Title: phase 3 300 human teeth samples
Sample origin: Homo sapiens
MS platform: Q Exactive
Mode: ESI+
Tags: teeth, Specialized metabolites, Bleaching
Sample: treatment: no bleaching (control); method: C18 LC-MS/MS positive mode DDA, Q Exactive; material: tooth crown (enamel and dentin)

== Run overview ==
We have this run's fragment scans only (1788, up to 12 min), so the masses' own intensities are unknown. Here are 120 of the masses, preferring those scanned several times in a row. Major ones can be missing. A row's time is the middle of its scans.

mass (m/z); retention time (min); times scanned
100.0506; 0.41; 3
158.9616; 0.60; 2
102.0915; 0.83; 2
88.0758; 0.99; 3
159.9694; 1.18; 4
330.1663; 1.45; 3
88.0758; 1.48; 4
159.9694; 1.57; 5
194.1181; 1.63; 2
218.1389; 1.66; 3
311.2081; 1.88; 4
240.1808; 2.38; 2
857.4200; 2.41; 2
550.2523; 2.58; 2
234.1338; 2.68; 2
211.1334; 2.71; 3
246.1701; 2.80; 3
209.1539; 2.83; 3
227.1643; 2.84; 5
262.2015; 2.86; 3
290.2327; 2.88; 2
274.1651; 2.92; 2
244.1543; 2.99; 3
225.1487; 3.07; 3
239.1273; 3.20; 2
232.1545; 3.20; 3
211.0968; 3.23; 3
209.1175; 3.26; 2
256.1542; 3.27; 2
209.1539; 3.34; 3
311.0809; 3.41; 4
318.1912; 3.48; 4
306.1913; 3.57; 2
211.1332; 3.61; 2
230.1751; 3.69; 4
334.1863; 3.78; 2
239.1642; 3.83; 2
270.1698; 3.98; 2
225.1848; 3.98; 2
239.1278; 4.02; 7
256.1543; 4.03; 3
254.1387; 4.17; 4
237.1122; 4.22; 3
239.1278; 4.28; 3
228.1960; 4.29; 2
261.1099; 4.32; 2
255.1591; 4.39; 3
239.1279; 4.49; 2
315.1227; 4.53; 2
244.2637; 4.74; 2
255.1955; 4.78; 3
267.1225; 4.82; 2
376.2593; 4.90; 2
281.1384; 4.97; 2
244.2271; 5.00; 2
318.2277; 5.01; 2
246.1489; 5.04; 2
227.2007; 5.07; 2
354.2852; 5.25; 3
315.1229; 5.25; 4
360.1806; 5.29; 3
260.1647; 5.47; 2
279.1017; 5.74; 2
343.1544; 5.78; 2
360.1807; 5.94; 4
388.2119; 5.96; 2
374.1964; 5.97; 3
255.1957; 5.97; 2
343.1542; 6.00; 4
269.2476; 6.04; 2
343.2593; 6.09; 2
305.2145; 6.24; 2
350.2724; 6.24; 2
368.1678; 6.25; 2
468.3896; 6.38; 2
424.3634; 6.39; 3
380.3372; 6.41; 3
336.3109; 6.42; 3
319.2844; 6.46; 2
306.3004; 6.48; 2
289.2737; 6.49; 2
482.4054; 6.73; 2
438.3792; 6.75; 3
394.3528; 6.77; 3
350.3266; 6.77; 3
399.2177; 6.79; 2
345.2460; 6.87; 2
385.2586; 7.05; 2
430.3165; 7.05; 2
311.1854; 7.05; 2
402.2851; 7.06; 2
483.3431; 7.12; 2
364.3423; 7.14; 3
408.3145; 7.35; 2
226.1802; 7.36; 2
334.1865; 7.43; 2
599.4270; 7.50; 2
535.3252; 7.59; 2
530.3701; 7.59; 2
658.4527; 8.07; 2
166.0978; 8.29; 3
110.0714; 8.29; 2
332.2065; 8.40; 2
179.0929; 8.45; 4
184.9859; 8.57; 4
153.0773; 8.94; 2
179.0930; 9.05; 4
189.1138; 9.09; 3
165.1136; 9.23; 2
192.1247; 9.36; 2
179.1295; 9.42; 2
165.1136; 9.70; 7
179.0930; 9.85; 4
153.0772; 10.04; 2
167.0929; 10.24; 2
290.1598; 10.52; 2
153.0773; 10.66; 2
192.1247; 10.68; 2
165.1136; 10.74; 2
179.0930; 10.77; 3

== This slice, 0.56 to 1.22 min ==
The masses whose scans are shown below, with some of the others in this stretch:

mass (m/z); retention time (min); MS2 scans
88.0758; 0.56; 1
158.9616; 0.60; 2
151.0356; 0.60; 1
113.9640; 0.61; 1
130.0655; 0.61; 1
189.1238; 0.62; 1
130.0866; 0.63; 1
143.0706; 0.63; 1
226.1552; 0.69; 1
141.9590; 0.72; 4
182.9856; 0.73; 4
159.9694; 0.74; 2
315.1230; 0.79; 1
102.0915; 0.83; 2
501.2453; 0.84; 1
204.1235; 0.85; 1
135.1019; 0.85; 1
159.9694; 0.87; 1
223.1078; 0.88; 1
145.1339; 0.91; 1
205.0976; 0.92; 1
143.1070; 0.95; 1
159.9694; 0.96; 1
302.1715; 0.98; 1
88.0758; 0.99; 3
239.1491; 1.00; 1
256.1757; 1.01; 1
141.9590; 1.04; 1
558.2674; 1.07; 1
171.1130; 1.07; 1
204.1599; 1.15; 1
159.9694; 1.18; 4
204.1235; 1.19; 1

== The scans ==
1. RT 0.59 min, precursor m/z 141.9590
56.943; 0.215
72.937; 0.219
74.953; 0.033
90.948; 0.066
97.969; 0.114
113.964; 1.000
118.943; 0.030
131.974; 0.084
Likely inorganic or metal-containing ion. (p = 0.80)

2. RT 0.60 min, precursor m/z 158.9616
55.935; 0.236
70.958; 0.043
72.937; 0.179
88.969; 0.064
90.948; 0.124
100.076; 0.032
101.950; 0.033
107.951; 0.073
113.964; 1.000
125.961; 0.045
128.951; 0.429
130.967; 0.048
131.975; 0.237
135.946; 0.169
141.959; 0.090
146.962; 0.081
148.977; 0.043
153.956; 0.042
Likely salt cluster ion. (p = 0.80)

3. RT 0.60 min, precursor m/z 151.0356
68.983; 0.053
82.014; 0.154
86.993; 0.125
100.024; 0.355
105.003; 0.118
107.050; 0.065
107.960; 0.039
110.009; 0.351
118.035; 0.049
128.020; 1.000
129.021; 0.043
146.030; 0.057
Reads as magnesium adduct ion (MgC5H7N2O2+). (p = 0.79)

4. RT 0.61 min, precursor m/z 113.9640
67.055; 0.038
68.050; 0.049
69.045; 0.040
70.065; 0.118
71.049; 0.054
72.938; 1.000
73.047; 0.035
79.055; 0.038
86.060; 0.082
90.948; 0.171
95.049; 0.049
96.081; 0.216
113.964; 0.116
Reads as iron adduct ion (FeC2H4NO+). (p = 0.97)

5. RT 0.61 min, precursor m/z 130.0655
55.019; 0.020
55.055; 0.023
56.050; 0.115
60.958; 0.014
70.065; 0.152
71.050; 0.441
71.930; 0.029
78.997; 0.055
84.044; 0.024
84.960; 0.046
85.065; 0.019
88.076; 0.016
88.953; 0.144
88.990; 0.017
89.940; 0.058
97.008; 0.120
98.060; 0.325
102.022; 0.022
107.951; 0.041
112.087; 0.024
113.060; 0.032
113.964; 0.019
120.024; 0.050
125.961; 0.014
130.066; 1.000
Ion formula probably C9H8N+. This ion alone may not settle the call.

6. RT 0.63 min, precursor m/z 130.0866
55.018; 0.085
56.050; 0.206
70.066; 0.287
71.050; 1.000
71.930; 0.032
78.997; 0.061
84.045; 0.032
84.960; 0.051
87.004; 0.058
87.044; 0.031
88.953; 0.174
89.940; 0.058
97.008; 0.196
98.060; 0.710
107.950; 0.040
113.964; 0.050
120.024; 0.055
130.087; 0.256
C6H12NO2+; most likely C6H11NO2 as [M+H]+. No structure assigned. (p = 0.76).
Peaks:
55.018 C3H3O+ (C3H9NO lost)
56.050 C3H6N+ (C3H6O2 lost)
70.066 C4H8N+ (C2H4O2 lost)
71.050 C4H7O+ (C2H5NO lost)
98.060 C5H8NO+ (CH4O lost)
130.087 C6H12NO2+ (precursor)

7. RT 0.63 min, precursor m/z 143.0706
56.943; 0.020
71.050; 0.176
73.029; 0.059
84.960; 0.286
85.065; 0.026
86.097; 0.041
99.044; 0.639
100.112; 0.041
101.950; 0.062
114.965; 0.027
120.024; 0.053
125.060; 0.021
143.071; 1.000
Ion formula probably C7H11O3+. (p = 0.51).
Peaks:
71.050 C4H7O+ (C3H4O2 lost)
73.029 C3H5O2+ (C4H6O lost)
85.065 C5H9O+ (C2H2O2 lost)
99.044 C5H7O2+ (C2H4O lost)
143.071 C7H11O3+ (precursor)

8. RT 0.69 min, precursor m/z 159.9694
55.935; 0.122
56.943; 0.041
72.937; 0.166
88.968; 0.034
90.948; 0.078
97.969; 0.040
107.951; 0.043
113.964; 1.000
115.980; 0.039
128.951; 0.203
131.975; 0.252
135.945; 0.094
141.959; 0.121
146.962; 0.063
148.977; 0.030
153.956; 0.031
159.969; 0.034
Likely inorganic or metal-containing ion. (p = 0.80)

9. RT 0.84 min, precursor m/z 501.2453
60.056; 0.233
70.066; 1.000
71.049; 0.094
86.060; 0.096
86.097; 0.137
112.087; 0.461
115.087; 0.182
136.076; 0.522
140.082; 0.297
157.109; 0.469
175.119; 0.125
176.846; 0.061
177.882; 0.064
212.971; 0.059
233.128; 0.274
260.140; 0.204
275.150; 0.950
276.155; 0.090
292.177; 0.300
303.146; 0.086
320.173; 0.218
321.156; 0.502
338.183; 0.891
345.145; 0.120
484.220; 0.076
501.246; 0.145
[M+H]+ of C24H32N6O6; a weak lead is Arg-Tyr-Tyr, NC(N)=NCCCC(N)C(=O)NC(Cc1ccc(O)cc1)C(=O)NC(Cc1ccc(O)cc1)C(=O)O or something close to it. (p = 0.53).
Peaks:
70.066 C4H8N+
71.049 C4H7O+
86.060 C4H8NO+
86.097 C5H12N+
112.087 C5H10N3+
115.087 C5H11N2O+
136.076 C8H10NO+
140.082 C6H10N3O+
157.109 C6H13N4O+
175.119 C6H15N4O2+
233.128 C13H17N2O2+
260.140 C14H18N3O2+
303.146 C15H19N4O3+
320.173 C15H22N5O3+
321.156 C15H21N4O4+
338.183 C15H24N5O4+
345.145 C18H21N2O5+
484.220 C24H30N5O6+ (NH3 lost)
501.246 C24H33N6O6+ (precursor)

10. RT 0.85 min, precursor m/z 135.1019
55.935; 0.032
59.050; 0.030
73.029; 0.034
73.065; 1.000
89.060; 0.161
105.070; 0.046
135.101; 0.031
Tentatively 2-(2-Ethoxyethoxy)ethanol, CCOCCOCCO (C6H14O3, [M+H]+). (p = 0.56). Class: Organooxygen compounds.
Candidates for C6H14O3 [M+H]+, with the chance of each:
2-(2-Ethoxyethoxy)ethanol, CCOCCOCCO: 56%
other: 44%
Peaks:
73.065 C4H9O+ (C2H6O2 lost)
89.060 C4H9O2+ (C2H6O lost)
135.101 C6H15O3+ (precursor)

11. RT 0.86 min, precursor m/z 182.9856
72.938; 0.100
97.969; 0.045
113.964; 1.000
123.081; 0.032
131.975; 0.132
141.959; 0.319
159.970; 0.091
Likely inorganic or metal-containing ion. (p = 0.80)

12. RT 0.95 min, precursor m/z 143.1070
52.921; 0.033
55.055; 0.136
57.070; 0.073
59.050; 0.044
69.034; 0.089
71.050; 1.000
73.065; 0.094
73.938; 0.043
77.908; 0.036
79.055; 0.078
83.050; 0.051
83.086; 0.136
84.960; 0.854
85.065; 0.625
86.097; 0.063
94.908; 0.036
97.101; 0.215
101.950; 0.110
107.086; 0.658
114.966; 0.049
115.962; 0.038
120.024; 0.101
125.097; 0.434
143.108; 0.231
C8H15O2+; most likely C8H14O2 as [M+H]+. No structure assigned. (p = 0.87).
Peaks:
55.055 C4H7+ (C4H8O2 lost)
57.070 C4H9+ (C4H6O2 lost)
59.050 C3H7O+ (C5H8O lost)
69.034 C4H5O+ (C4H10O lost)
71.050 C4H7O+ (C4H8O lost)
73.065 C4H9O+ (C4H6O lost)
79.055 C6H7+
83.050 C5H7O+ (C3H8O lost)
83.086 C6H11+ (C2H4O2 lost)
85.065 C5H9O+ (C3H6O lost)
97.101 C7H13+ (CH2O2 lost)
107.086 C8H11+ (2 H2O lost)
125.097 C8H13O+ (H2O lost)
143.108 C8H15O2+ (precursor)

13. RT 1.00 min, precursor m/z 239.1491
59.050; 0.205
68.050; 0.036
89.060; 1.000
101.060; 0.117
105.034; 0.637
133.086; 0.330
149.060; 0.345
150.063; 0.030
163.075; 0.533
Tentatively pentaethylene glycol, OCCOCCOCCOCCOCCO (C10H22O6, [M+H]+). (p = 0.52).
Candidates for C10H22O6 [M+H]+, with the chance of each:
pentaethylene glycol, OCCOCCOCCOCCOCCO: 52%
other: 48%
Peaks:
59.050 C3H7O+
89.060 C4H9O2+
101.060 C5H9O2+
105.034 C7H5O+
133.086 C6H13O3+

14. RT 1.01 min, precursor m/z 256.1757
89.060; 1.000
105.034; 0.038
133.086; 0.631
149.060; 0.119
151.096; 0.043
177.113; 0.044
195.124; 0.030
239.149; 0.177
Appears at about the same time as scan 13, and together they fit one molecule, C10H22O6, as [M+H]+ there and [M+NH4]+ here. Likely pentaethylene glycol, OCCOCCOCCOCCOCCO (C10H22O6, [M+NH4]+). (p = 0.90). Class: Organooxygen compounds.
Candidates for C10H22O6 [M+NH4]+, with the chance of each:
pentaethylene glycol, OCCOCCOCCOCCOCCO: 90%
other: 10%
Peaks:
89.060 C4H9O2+
133.086 C6H13O3+
151.096 C6H15O4+
177.113 C8H17O4+
239.149 C10H23O6+ (NH3 lost)

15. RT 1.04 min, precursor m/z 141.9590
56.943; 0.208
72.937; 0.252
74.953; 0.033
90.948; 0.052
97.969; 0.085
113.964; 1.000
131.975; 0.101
Likely inorganic or metal-containing ion. (p = 0.80)

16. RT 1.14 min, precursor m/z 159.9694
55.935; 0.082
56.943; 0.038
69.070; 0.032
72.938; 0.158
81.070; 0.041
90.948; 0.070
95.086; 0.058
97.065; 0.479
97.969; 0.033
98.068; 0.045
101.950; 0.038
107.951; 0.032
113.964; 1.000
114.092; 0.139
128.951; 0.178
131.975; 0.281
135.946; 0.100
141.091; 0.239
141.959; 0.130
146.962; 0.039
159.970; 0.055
Likely inorganic or metal-containing ion. (p = 0.80)

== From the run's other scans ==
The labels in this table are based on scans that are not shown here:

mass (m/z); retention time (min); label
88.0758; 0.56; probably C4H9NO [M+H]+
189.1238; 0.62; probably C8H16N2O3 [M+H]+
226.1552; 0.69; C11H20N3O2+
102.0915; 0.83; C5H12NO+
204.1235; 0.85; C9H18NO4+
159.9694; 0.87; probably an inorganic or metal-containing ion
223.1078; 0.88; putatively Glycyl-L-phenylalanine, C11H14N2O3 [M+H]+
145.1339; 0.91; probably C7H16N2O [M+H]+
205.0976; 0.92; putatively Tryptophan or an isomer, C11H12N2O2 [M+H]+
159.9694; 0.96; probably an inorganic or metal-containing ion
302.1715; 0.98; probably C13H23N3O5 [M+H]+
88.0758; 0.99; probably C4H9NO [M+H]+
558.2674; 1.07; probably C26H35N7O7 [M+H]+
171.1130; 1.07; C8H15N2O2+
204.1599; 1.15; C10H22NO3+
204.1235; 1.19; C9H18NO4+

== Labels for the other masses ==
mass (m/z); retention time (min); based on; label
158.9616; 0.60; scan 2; probably a salt cluster ion
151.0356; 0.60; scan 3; probably a magnesium adduct ion
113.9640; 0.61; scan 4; probably an iron adduct ion
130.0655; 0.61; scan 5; tentatively C9H8N+
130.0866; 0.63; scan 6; probably C6H11NO2 [M+H]+
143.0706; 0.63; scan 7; tentatively C7H11O3+
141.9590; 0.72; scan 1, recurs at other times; probably an inorganic or metal-containing ion (perhaps background, or a peak's tail)
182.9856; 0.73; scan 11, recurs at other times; probably an inorganic or metal-containing ion (perhaps background, or a peak's tail)
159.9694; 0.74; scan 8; probably an inorganic or metal-containing ion
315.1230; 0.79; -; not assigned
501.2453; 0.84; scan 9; tentatively Arg-Tyr-Tyr or an isomer, C24H32N6O6 [M+H]+
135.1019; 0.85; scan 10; tentatively 2-(2-Ethoxyethoxy)ethanol, C6H14O3 [M+H]+, usually a lab contaminant
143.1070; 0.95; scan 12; probably C8H14O2 [M+H]+
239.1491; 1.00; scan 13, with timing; probably [M+H]+ of the molecule that gives 256.1757 (likely pentaethylene glycol), usually a lab contaminant
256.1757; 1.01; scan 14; likely pentaethylene glycol, C10H22O6 [M+NH4]+, usually a lab contaminant
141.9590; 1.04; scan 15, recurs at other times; probably an inorganic or metal-containing ion (perhaps background, or a peak's tail)
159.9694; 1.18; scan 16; probably an inorganic or metal-containing ion

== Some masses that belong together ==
- At 1.01 min, 2 masses probably come from one molecule, likely pentaethylene glycol (C10H22O6), usually a lab contaminant: 256.1757 [M+NH4]+ and 239.1491 [M+H]+.